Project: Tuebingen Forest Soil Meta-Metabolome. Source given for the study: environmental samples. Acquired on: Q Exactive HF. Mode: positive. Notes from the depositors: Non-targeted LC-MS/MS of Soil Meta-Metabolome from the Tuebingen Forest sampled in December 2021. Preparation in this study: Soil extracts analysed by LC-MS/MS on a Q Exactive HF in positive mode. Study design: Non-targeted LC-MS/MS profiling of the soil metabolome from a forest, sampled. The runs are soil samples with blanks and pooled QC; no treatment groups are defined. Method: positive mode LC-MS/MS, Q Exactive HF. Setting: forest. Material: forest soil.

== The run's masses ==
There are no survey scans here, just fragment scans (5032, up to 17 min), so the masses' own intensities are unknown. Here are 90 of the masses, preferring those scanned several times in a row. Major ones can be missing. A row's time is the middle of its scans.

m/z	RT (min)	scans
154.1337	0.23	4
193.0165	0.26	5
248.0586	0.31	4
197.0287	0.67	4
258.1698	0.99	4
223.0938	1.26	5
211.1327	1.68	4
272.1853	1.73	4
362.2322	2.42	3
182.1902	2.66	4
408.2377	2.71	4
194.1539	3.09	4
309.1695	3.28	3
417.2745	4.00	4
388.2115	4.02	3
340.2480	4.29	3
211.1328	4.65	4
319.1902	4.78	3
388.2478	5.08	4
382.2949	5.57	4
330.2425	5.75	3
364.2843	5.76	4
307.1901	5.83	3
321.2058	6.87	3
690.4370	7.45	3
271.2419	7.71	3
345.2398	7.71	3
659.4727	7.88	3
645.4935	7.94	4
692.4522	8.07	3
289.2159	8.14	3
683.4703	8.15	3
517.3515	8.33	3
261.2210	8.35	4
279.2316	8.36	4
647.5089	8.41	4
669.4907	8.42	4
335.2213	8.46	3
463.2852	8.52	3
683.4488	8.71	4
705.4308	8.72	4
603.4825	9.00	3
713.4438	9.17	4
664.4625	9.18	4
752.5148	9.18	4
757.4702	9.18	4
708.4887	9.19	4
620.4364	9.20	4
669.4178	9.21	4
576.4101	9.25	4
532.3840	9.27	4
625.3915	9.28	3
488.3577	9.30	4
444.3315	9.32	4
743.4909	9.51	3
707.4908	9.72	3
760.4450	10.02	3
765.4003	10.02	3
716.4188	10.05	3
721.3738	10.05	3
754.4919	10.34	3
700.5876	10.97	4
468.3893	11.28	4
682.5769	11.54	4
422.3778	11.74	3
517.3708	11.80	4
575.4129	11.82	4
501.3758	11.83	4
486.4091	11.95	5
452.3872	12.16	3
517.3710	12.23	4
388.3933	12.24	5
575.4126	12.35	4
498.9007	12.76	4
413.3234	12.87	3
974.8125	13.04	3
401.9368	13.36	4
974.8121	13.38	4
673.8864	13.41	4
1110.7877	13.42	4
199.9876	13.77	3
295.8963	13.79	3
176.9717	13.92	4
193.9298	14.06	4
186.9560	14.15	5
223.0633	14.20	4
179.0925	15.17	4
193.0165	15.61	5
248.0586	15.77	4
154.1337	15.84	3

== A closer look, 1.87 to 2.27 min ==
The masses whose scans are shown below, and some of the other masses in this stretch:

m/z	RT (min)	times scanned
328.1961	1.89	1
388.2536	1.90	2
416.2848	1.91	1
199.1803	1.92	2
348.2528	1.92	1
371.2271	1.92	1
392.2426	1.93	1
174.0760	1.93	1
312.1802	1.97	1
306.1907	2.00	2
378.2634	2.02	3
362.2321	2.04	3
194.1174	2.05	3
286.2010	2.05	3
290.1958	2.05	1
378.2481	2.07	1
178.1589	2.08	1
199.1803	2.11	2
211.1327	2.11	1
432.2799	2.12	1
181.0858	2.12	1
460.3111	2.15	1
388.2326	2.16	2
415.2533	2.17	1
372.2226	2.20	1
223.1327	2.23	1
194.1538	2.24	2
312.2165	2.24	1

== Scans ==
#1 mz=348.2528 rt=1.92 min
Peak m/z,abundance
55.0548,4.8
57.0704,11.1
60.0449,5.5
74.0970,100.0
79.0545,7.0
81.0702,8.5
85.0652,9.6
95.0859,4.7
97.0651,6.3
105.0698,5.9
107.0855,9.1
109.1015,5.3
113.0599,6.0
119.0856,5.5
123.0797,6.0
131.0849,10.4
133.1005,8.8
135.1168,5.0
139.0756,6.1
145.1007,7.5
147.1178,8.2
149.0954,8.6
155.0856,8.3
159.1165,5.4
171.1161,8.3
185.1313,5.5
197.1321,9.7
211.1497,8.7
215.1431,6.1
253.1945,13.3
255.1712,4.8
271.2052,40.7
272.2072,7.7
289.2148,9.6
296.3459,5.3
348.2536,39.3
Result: Composition C21H34NO3+; not identified further. Estimated probability 1.00.
Annotated peaks: m/z 55.0548 C4H7+; m/z 57.0704 C4H9+; m/z 79.0545 C6H7+; m/z 81.0702 C6H9+; m/z 85.0652 C5H9O+; m/z 95.0859 C7H11+; m/z 97.0651 C6H9O+; m/z 105.0698 C8H9+; m/z 107.0855 C8H11+; m/z 109.1015 C8H13+; m/z 113.0599 C6H9O2+; m/z 119.0856 C9H11+; m/z 123.0797 C8H11O+; m/z 139.0756 C8H11O2+; m/z 155.0856 C12H11+; m/z 215.1431 C15H19O+; m/z 253.1945 C19H25+; m/z 271.2052 C19H27O+ (loss of C2H7NO2); m/z 348.2536 C21H34NO3+ (precursor)

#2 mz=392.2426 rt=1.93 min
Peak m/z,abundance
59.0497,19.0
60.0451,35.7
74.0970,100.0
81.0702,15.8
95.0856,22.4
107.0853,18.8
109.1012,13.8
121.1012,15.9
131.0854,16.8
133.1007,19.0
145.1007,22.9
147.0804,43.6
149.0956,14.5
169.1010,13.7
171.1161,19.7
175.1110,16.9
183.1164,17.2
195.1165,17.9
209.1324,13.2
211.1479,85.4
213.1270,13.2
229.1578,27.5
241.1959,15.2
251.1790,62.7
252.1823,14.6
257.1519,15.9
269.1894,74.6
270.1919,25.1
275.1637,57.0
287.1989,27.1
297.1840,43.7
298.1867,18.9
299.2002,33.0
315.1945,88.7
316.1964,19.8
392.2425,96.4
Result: Composition C22H34NO5+; not identified further. Estimated probability 1.00. Likely class: Prenol lipids.
Annotated peaks: m/z 59.0497 C3H7O+; m/z 81.0702 C6H9+; m/z 95.0856 C7H11+; m/z 107.0853 C8H11+; m/z 109.1012 C8H13+; m/z 169.1010 C13H13+; m/z 175.1110 C12H15O+; m/z 183.1164 C14H15+; m/z 195.1165 C15H15+; m/z 209.1324 C16H17+; m/z 211.1479 C16H19+; m/z 213.1270 C15H17O+; m/z 241.1959 C18H25+; m/z 251.1790 C19H23+; m/z 269.1894 C19H25O+; m/z 275.1637 C17H23O3+; m/z 299.2002 C20H27O2+ (loss of C2H7NO3); m/z 392.2425 C22H34NO5+ (precursor)

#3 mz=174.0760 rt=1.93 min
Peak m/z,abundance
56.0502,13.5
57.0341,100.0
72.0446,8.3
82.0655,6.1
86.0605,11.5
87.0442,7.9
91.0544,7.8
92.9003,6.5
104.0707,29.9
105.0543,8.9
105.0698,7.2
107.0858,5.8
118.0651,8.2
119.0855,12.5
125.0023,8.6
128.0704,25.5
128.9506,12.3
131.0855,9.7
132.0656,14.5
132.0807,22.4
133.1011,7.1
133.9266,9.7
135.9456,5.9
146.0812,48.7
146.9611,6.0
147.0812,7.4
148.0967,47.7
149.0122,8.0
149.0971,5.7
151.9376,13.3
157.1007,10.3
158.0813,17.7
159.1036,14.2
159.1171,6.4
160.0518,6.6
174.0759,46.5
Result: Composition C7H12NO4+; not identified further. Estimated probability 0.98.
Annotated peaks: m/z 56.0502 C3H6N+; m/z 57.0341 C3H5O+; m/z 72.0446 C3H6NO+; m/z 82.0655 C5H8N+ (loss of C2H4O4); m/z 86.0605 C4H8NO+ (loss of C3H4O3); m/z 87.0442 C4H7O2+ (loss of C3H5NO2); m/z 104.0707 C4H10NO2+ (loss of C3H2O2); m/z 105.0543 C4H9O3+ (loss of C3H3NO); m/z 128.0704 C6H10NO2+ (loss of CH2O2); m/z 132.0656 C5H10NO3+ (loss of C2H2O); m/z 146.0812 C6H12NO3+ (loss of CO); m/z 174.0759 C7H12NO4+ (precursor)

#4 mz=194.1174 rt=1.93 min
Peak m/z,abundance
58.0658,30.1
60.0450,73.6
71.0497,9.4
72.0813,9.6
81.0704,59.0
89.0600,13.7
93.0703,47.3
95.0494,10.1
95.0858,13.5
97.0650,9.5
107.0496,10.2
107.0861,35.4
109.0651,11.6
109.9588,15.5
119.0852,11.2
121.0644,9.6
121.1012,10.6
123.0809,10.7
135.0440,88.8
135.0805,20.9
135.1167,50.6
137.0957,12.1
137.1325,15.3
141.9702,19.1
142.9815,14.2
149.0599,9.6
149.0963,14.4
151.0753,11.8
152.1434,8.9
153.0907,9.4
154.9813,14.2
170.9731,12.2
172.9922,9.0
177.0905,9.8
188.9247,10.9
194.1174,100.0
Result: Composition C11H16NO2+; not identified further. Estimated probability 0.96.
Annotated peaks: m/z 71.0497 C4H7O+; m/z 81.0704 C6H9+; m/z 93.0703 C7H9+; m/z 95.0494 C6H7O+ (loss of C5H9NO); m/z 95.0858 C7H11+ (loss of C4H5NO2); m/z 97.0650 C6H9O+ (loss of C5H7NO); m/z 107.0496 C7H7O+ (loss of C4H9NO); m/z 107.0861 C8H11+ (loss of C3H5NO2); m/z 109.0651 C7H9O+ (loss of C4H7NO); m/z 119.0852 C9H11+ (loss of C2H5NO2); m/z 121.0644 C8H9O+ (loss of C3H7NO); m/z 123.0809 C8H11O+ (loss of C3H5NO); m/z 135.0440 C8H7O2+ (loss of C3H9N); m/z 135.0805 C9H11O+ (loss of C2H5NO); m/z 137.0957 C9H13O+ (loss of C2H3NO); m/z 149.0599 C9H9O2+ (loss of C2H7N); m/z 151.0753 C9H11O2+ (loss of C2H5N); m/z 153.0907 C9H13O2+ (loss of C2H3N); m/z 177.0905 C11H13O2+ (loss of NH3); m/z 194.1174 C11H16NO2+ (precursor)

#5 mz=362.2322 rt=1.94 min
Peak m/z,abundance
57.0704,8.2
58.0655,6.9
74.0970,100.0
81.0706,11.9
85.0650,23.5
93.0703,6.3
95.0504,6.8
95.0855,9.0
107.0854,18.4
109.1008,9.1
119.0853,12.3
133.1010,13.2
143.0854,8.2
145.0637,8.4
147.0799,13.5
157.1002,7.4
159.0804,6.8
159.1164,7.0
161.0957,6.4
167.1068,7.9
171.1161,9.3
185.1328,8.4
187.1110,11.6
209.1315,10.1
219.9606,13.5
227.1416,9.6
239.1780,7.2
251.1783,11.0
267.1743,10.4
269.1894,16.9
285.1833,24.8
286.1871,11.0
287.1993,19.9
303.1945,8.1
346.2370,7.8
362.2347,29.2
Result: Composition C21H32NO4+; not identified further. Estimated probability 0.97.
Annotated peaks: m/z 57.0704 C4H9+; m/z 58.0655 C3H8N+; m/z 74.0970 C4H12N+; m/z 81.0706 C6H9+; m/z 85.0650 C5H9O+; m/z 93.0703 C7H9+; m/z 95.0855 C7H11+; m/z 107.0854 C8H11+; m/z 109.1008 C8H13+; m/z 119.0853 C9H11+; m/z 143.0854 C11H11+; m/z 159.0804 C11H11O+; m/z 161.0957 C11H13O+; m/z 167.1068 C10H15O2+; m/z 185.1328 C14H17+; m/z 267.1743 C19H23O+; m/z 269.1894 C19H25O+ (loss of C2H7NO3); m/z 362.2347 C21H32NO4+ (precursor)

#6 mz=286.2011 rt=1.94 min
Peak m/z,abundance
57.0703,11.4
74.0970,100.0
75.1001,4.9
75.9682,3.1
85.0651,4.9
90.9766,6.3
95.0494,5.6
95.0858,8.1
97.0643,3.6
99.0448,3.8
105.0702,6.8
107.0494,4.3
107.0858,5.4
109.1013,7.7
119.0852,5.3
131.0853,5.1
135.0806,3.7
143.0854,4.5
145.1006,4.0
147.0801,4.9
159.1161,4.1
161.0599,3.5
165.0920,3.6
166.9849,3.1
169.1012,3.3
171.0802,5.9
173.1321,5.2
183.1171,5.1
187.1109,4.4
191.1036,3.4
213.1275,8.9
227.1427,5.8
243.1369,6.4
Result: Composition C15H28NO4+; not identified further. Estimated probability 1.00.
Annotated peaks: m/z 57.0703 C4H9+; m/z 85.0651 C5H9O+; m/z 95.0494 C6H7O+; m/z 95.0858 C7H11+; m/z 105.0702 C8H9+; m/z 107.0494 C7H7O+; m/z 107.0858 C8H11+; m/z 109.1013 C8H13+; m/z 119.0852 C9H11+; m/z 143.0854 C11H11+; m/z 183.1171 C14H15+

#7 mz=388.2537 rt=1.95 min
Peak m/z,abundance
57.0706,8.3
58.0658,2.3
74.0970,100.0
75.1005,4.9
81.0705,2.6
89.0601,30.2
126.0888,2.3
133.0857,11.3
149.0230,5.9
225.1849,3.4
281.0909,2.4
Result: Composition C16H38NO9+; not identified further. Estimated probability 0.91. Likely class: Organooxygen compounds.
Annotated peaks: m/z 57.0706 C4H9+; m/z 89.0601 C4H9O2+; m/z 149.0230 C8H5O3+

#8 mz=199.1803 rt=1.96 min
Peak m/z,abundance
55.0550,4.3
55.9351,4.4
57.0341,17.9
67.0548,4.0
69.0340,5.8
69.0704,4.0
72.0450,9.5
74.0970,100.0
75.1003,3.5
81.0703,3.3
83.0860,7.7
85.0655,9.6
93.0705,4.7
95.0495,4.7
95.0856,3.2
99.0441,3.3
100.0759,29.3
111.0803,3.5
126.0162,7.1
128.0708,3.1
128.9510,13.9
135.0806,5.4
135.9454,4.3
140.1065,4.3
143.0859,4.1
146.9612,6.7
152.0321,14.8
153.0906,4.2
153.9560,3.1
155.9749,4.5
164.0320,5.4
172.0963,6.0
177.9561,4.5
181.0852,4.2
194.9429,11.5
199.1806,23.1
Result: C11H23N2O+; most likely C11H22N2O as [M+H]+. No structure assigned. Estimated probability 0.92. Likely class: Organic carbonic acids and derivatives.
Candidates for C11H22N2O [M+H]+, with the chance of each: 3-cyclohexyl-1,1-diethylurea, CCN(CC)C(=O)NC1CCCCC1, p=0.45; something else, p=0.55
Annotated peaks: m/z 55.0550 C4H7+; m/z 57.0341 C3H5O+; m/z 67.0548 C5H7+; m/z 69.0340 C4H5O+; m/z 72.0450 C3H6NO+; m/z 74.0970 C4H12N+; m/z 83.0860 C6H11+; m/z 85.0655 C5H9O+; m/z 93.0705 C7H9+; m/z 95.0495 C6H7O+; m/z 100.0759 C5H10NO+ (loss of C6H13N); m/z 140.1065 C8H14NO+ (loss of C3H9N); m/z 199.1806 C11H23N2O+ (precursor)

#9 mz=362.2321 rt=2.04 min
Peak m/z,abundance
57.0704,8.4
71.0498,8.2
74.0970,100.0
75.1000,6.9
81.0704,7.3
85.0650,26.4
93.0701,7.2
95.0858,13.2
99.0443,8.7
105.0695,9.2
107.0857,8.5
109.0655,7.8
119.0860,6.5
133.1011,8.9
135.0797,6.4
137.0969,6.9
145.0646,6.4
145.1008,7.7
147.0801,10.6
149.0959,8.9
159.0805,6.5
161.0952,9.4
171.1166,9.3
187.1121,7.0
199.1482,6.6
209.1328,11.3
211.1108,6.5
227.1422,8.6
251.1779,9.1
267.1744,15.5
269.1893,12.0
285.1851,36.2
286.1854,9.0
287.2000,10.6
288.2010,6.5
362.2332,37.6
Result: Composition C21H32NO4+; not identified further. Estimated probability 0.97.
Annotated peaks: m/z 57.0704 C4H9+; m/z 71.0498 C4H7O+; m/z 74.0970 C4H12N+; m/z 81.0704 C6H9+; m/z 85.0650 C5H9O+; m/z 93.0701 C7H9+; m/z 95.0858 C7H11+; m/z 99.0443 C5H7O2+; m/z 105.0695 C8H9+; m/z 107.0857 C8H11+; m/z 109.0655 C7H9O+; m/z 119.0860 C9H11+; m/z 135.0797 C9H11O+; m/z 137.0969 C9H13O+; m/z 145.0646 C10H9O+; m/z 159.0805 C11H11O+; m/z 187.1121 C13H15O+; m/z 199.1482 C15H19+; m/z 267.1744 C19H23O+; m/z 285.1851 C19H25O2+ (loss of C2H7NO2); m/z 287.2000 C19H27O2+ (loss of C2H5NO2); m/z 362.2332 C21H32NO4+ (precursor)

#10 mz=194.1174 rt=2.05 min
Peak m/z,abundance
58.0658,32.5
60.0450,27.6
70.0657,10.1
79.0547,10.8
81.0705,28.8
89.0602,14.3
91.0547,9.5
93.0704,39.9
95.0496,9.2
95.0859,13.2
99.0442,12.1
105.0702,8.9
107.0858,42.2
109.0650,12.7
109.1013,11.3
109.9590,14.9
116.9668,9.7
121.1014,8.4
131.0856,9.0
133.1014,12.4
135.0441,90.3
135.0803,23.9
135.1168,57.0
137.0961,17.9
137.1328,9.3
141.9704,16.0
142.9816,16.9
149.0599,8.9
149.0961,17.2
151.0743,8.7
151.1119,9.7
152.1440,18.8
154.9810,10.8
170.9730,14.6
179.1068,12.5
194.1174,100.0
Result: Composition C11H16NO2+; not identified further. Estimated probability 0.96.
Annotated peaks: m/z 79.0547 C6H7+; m/z 81.0705 C6H9+; m/z 91.0547 C7H7+; m/z 93.0704 C7H9+; m/z 95.0496 C6H7O+ (loss of C5H9NO); m/z 95.0859 C7H11+ (loss of C4H5NO2); m/z 99.0442 C5H7O2+ (loss of C6H9N); m/z 105.0702 C8H9+ (loss of C3H7NO2); m/z 107.0858 C8H11+ (loss of C3H5NO2); m/z 109.0650 C7H9O+ (loss of C4H7NO); m/z 109.1013 C8H13+ (loss of C3H3NO2); m/z 135.0441 C8H7O2+ (loss of C3H9N); m/z 135.0803 C9H11O+ (loss of C2H5NO); m/z 137.0961 C9H13O+ (loss of C2H3NO); m/z 149.0599 C9H9O2+ (loss of C2H7N); m/z 151.1119 C10H15O+ (loss of HNCO); m/z 194.1174 C11H16NO2+ (precursor)

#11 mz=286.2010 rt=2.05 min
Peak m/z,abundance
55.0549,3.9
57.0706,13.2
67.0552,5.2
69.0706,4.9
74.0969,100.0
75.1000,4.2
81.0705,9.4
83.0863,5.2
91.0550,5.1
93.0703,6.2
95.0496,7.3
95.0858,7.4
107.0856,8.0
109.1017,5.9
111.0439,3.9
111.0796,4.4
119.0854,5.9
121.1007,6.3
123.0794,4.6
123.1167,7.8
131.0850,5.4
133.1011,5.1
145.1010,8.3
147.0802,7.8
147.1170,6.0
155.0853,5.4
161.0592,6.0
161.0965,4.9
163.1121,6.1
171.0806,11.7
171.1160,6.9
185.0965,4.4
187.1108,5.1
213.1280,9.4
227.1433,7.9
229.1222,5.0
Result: Composition C15H28NO4+; not identified further. Estimated probability 1.00.
Annotated peaks: m/z 57.0706 C4H9+; m/z 67.0552 C5H7+; m/z 69.0706 C5H9+; m/z 81.0705 C6H9+; m/z 83.0863 C6H11+; m/z 91.0550 C7H7+; m/z 93.0703 C7H9+; m/z 95.0496 C6H7O+; m/z 95.0858 C7H11+; m/z 107.0856 C8H11+; m/z 109.1017 C8H13+; m/z 111.0796 C7H11O+; m/z 119.0854 C9H11+; m/z 155.0853 C12H11+

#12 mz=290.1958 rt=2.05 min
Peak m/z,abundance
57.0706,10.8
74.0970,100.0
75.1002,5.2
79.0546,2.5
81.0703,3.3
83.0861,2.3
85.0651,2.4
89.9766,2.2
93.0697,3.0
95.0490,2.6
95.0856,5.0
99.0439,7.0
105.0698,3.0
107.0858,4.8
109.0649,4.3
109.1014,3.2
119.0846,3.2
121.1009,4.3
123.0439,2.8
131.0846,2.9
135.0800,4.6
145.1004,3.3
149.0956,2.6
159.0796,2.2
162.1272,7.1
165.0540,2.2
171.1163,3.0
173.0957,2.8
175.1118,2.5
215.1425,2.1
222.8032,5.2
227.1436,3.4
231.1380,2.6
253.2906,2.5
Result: Tentative composition C14H28NO5+. Estimated probability 0.65.
Annotated peaks: m/z 57.0706 C4H9+; m/z 74.0970 C4H12N+; m/z 95.0856 C7H11+; m/z 99.0439 C5H7O2+; m/z 107.0858 C8H11+; m/z 109.0649 C7H9O+; m/z 135.0800 C9H11O+; m/z 162.1272 C11H16N+

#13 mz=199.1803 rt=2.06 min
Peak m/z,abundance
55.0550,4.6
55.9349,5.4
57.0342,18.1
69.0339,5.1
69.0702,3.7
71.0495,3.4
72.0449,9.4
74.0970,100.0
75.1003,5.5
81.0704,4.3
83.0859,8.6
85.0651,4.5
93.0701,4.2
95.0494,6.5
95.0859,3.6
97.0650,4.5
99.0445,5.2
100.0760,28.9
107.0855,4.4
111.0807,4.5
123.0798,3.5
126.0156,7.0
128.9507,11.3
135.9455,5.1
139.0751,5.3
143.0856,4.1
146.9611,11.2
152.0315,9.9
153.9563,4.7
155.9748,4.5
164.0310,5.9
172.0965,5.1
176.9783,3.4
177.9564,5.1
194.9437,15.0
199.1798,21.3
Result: C11H23N2O+; most likely C11H22N2O as [M+H]+. No structure assigned. Estimated probability 0.93. Likely class: Organic carbonic acids and derivatives.
Candidates for C11H22N2O [M+H]+, with the chance of each: 3-cyclohexyl-1,1-diethylurea, CCN(CC)C(=O)NC1CCCCC1, p=0.45; something else, p=0.55
Annotated peaks: m/z 55.0550 C4H7+; m/z 57.0342 C3H5O+; m/z 69.0339 C4H5O+; m/z 72.0449 C3H6NO+; m/z 74.0970 C4H12N+; m/z 81.0704 C6H9+; m/z 83.0859 C6H11+; m/z 85.0651 C5H9O+; m/z 93.0701 C7H9+; m/z 95.0494 C6H7O+; m/z 97.0650 C6H9O+; m/z 100.0760 C5H10NO+ (loss of C6H13N); m/z 107.0855 C8H11+; m/z 111.0807 C7H11O+ (loss of C4H12N2); m/z 199.1798 C11H23N2O+ (precursor)

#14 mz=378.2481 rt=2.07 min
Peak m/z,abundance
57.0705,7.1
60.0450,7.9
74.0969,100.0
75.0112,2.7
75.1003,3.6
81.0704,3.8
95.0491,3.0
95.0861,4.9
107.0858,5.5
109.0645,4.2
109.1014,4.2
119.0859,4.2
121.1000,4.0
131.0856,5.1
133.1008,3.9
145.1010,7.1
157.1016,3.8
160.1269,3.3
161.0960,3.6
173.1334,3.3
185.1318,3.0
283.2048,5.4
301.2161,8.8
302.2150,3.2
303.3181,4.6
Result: By mass alone: 107.0858 C8H11+, 74.0969 C4H12N+. Formula candidates: C18H36NO7+, score 0.50.

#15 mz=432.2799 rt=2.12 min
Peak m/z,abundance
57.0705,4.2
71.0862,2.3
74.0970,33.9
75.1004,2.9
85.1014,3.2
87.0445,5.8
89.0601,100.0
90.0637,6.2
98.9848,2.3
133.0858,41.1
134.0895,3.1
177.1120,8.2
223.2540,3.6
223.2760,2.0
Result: Composition C18H42NO10+; not identified further. Estimated probability 1.00. Likely class: Organooxygen compounds.
Annotated peaks: m/z 57.0705 C4H9+; m/z 87.0445 C4H7O2+; m/z 89.0601 C4H9O2+; m/z 177.1120 C8H17O4+

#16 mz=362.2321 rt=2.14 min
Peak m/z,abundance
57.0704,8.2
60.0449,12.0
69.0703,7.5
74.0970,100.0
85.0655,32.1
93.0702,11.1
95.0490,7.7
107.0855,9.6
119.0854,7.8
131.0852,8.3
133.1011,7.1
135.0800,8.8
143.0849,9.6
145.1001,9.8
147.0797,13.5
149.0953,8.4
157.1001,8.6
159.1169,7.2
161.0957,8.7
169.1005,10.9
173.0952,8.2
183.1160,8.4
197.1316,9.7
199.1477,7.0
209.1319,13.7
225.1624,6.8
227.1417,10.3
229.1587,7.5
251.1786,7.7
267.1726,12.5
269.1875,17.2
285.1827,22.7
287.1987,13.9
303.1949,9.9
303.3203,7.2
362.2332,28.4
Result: Composition C21H32NO4+; not identified further. This ion alone may not settle the call. Estimated probability 0.92.
Annotated peaks: m/z 57.0704 C4H9+; m/z 60.0449 C2H6NO+; m/z 69.0703 C5H9+; m/z 74.0970 C4H12N+; m/z 85.0655 C5H9O+; m/z 93.0702 C7H9+; m/z 95.0490 C6H7O+; m/z 107.0855 C8H11+; m/z 119.0854 C9H11+; m/z 135.0800 C9H11O+; m/z 143.0849 C11H11+; m/z 161.0957 C11H13O+; m/z 169.1005 C13H13+; m/z 199.1477 C15H19+; m/z 229.1587 C16H21O+; m/z 303.1949 C19H27O3+ (loss of C2H5NO); m/z 362.2332 C21H32NO4+ (precursor)

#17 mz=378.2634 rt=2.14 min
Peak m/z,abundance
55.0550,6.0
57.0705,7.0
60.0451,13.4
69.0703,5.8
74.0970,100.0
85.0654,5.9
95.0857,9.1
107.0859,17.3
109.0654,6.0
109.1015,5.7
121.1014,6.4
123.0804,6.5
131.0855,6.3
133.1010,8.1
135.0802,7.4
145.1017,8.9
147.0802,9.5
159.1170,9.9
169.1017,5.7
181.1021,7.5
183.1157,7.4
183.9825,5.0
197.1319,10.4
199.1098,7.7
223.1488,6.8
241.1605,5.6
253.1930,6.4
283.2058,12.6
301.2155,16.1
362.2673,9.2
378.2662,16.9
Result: Composition C22H36NO4+; not identified further. Estimated probability 0.92.
Annotated peaks: m/z 55.0550 C4H7+; m/z 57.0705 C4H9+; m/z 60.0451 C2H6NO+; m/z 69.0703 C5H9+; m/z 74.0970 C4H12N+; m/z 85.0654 C5H9O+; m/z 95.0857 C7H11+; m/z 107.0859 C8H11+; m/z 109.0654 C7H9O+; m/z 109.1015 C8H13+; m/z 123.0804 C8H11O+; m/z 135.0802 C9H11O+; m/z 169.1017 C13H13+; m/z 181.1021 C14H13+; m/z 197.1319 C15H17+; m/z 283.2058 C20H27O+; m/z 378.2662 C22H36NO4+ (precursor)

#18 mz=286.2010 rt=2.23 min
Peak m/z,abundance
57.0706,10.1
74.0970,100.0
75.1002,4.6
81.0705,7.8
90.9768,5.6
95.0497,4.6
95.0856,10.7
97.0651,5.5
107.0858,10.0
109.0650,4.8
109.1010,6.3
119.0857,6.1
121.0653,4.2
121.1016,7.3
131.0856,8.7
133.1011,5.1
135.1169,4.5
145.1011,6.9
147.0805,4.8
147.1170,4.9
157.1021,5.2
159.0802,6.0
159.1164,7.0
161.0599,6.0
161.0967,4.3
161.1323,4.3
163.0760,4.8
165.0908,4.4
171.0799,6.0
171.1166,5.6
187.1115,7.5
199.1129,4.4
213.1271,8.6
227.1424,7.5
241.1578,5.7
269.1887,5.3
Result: Composition C15H28NO4+; not identified further. Estimated probability 1.00.
Annotated peaks: m/z 57.0706 C4H9+; m/z 81.0705 C6H9+; m/z 95.0497 C6H7O+; m/z 95.0856 C7H11+; m/z 97.0651 C6H9O+; m/z 107.0858 C8H11+; m/z 109.0650 C7H9O+; m/z 109.1010 C8H13+; m/z 119.0857 C9H11+; m/z 121.0653 C8H9O+; m/z 161.1323 C12H17+; m/z 187.1115 C13H15O+

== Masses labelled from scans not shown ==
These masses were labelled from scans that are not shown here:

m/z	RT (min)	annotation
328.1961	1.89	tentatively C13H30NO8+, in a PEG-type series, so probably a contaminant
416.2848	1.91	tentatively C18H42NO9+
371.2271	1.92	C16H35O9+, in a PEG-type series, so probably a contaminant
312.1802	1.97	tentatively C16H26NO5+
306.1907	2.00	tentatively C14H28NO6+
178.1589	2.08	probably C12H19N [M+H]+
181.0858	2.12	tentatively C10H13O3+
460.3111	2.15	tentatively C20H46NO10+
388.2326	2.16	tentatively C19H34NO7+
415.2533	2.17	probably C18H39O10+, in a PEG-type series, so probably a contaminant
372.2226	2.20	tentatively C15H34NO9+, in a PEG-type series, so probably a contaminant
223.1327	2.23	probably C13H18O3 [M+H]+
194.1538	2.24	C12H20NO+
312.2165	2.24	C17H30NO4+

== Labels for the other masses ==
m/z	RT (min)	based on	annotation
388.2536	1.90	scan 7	C16H38NO9+
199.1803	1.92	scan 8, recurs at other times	probably C11H22N2O [M+H]+ (perhaps background, or a peak's tail)
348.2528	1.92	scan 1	C21H34NO3+
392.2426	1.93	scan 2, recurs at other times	C22H34NO5+ (perhaps background, or a peak's tail)
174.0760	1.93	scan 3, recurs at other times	C7H12NO4+ (perhaps background, or a peak's tail)
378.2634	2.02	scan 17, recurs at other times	C22H36NO4+ (perhaps background, or a peak's tail)
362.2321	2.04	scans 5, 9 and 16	C21H32NO4+
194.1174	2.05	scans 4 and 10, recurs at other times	C11H16NO2+ (perhaps background, or a peak's tail)
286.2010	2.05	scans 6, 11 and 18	C15H28NO4+
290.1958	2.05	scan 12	tentatively C14H28NO5+
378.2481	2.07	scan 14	no label
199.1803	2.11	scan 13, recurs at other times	probably C11H22N2O [M+H]+ (perhaps background, or a peak's tail)
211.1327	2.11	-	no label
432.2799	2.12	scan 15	C18H42NO10+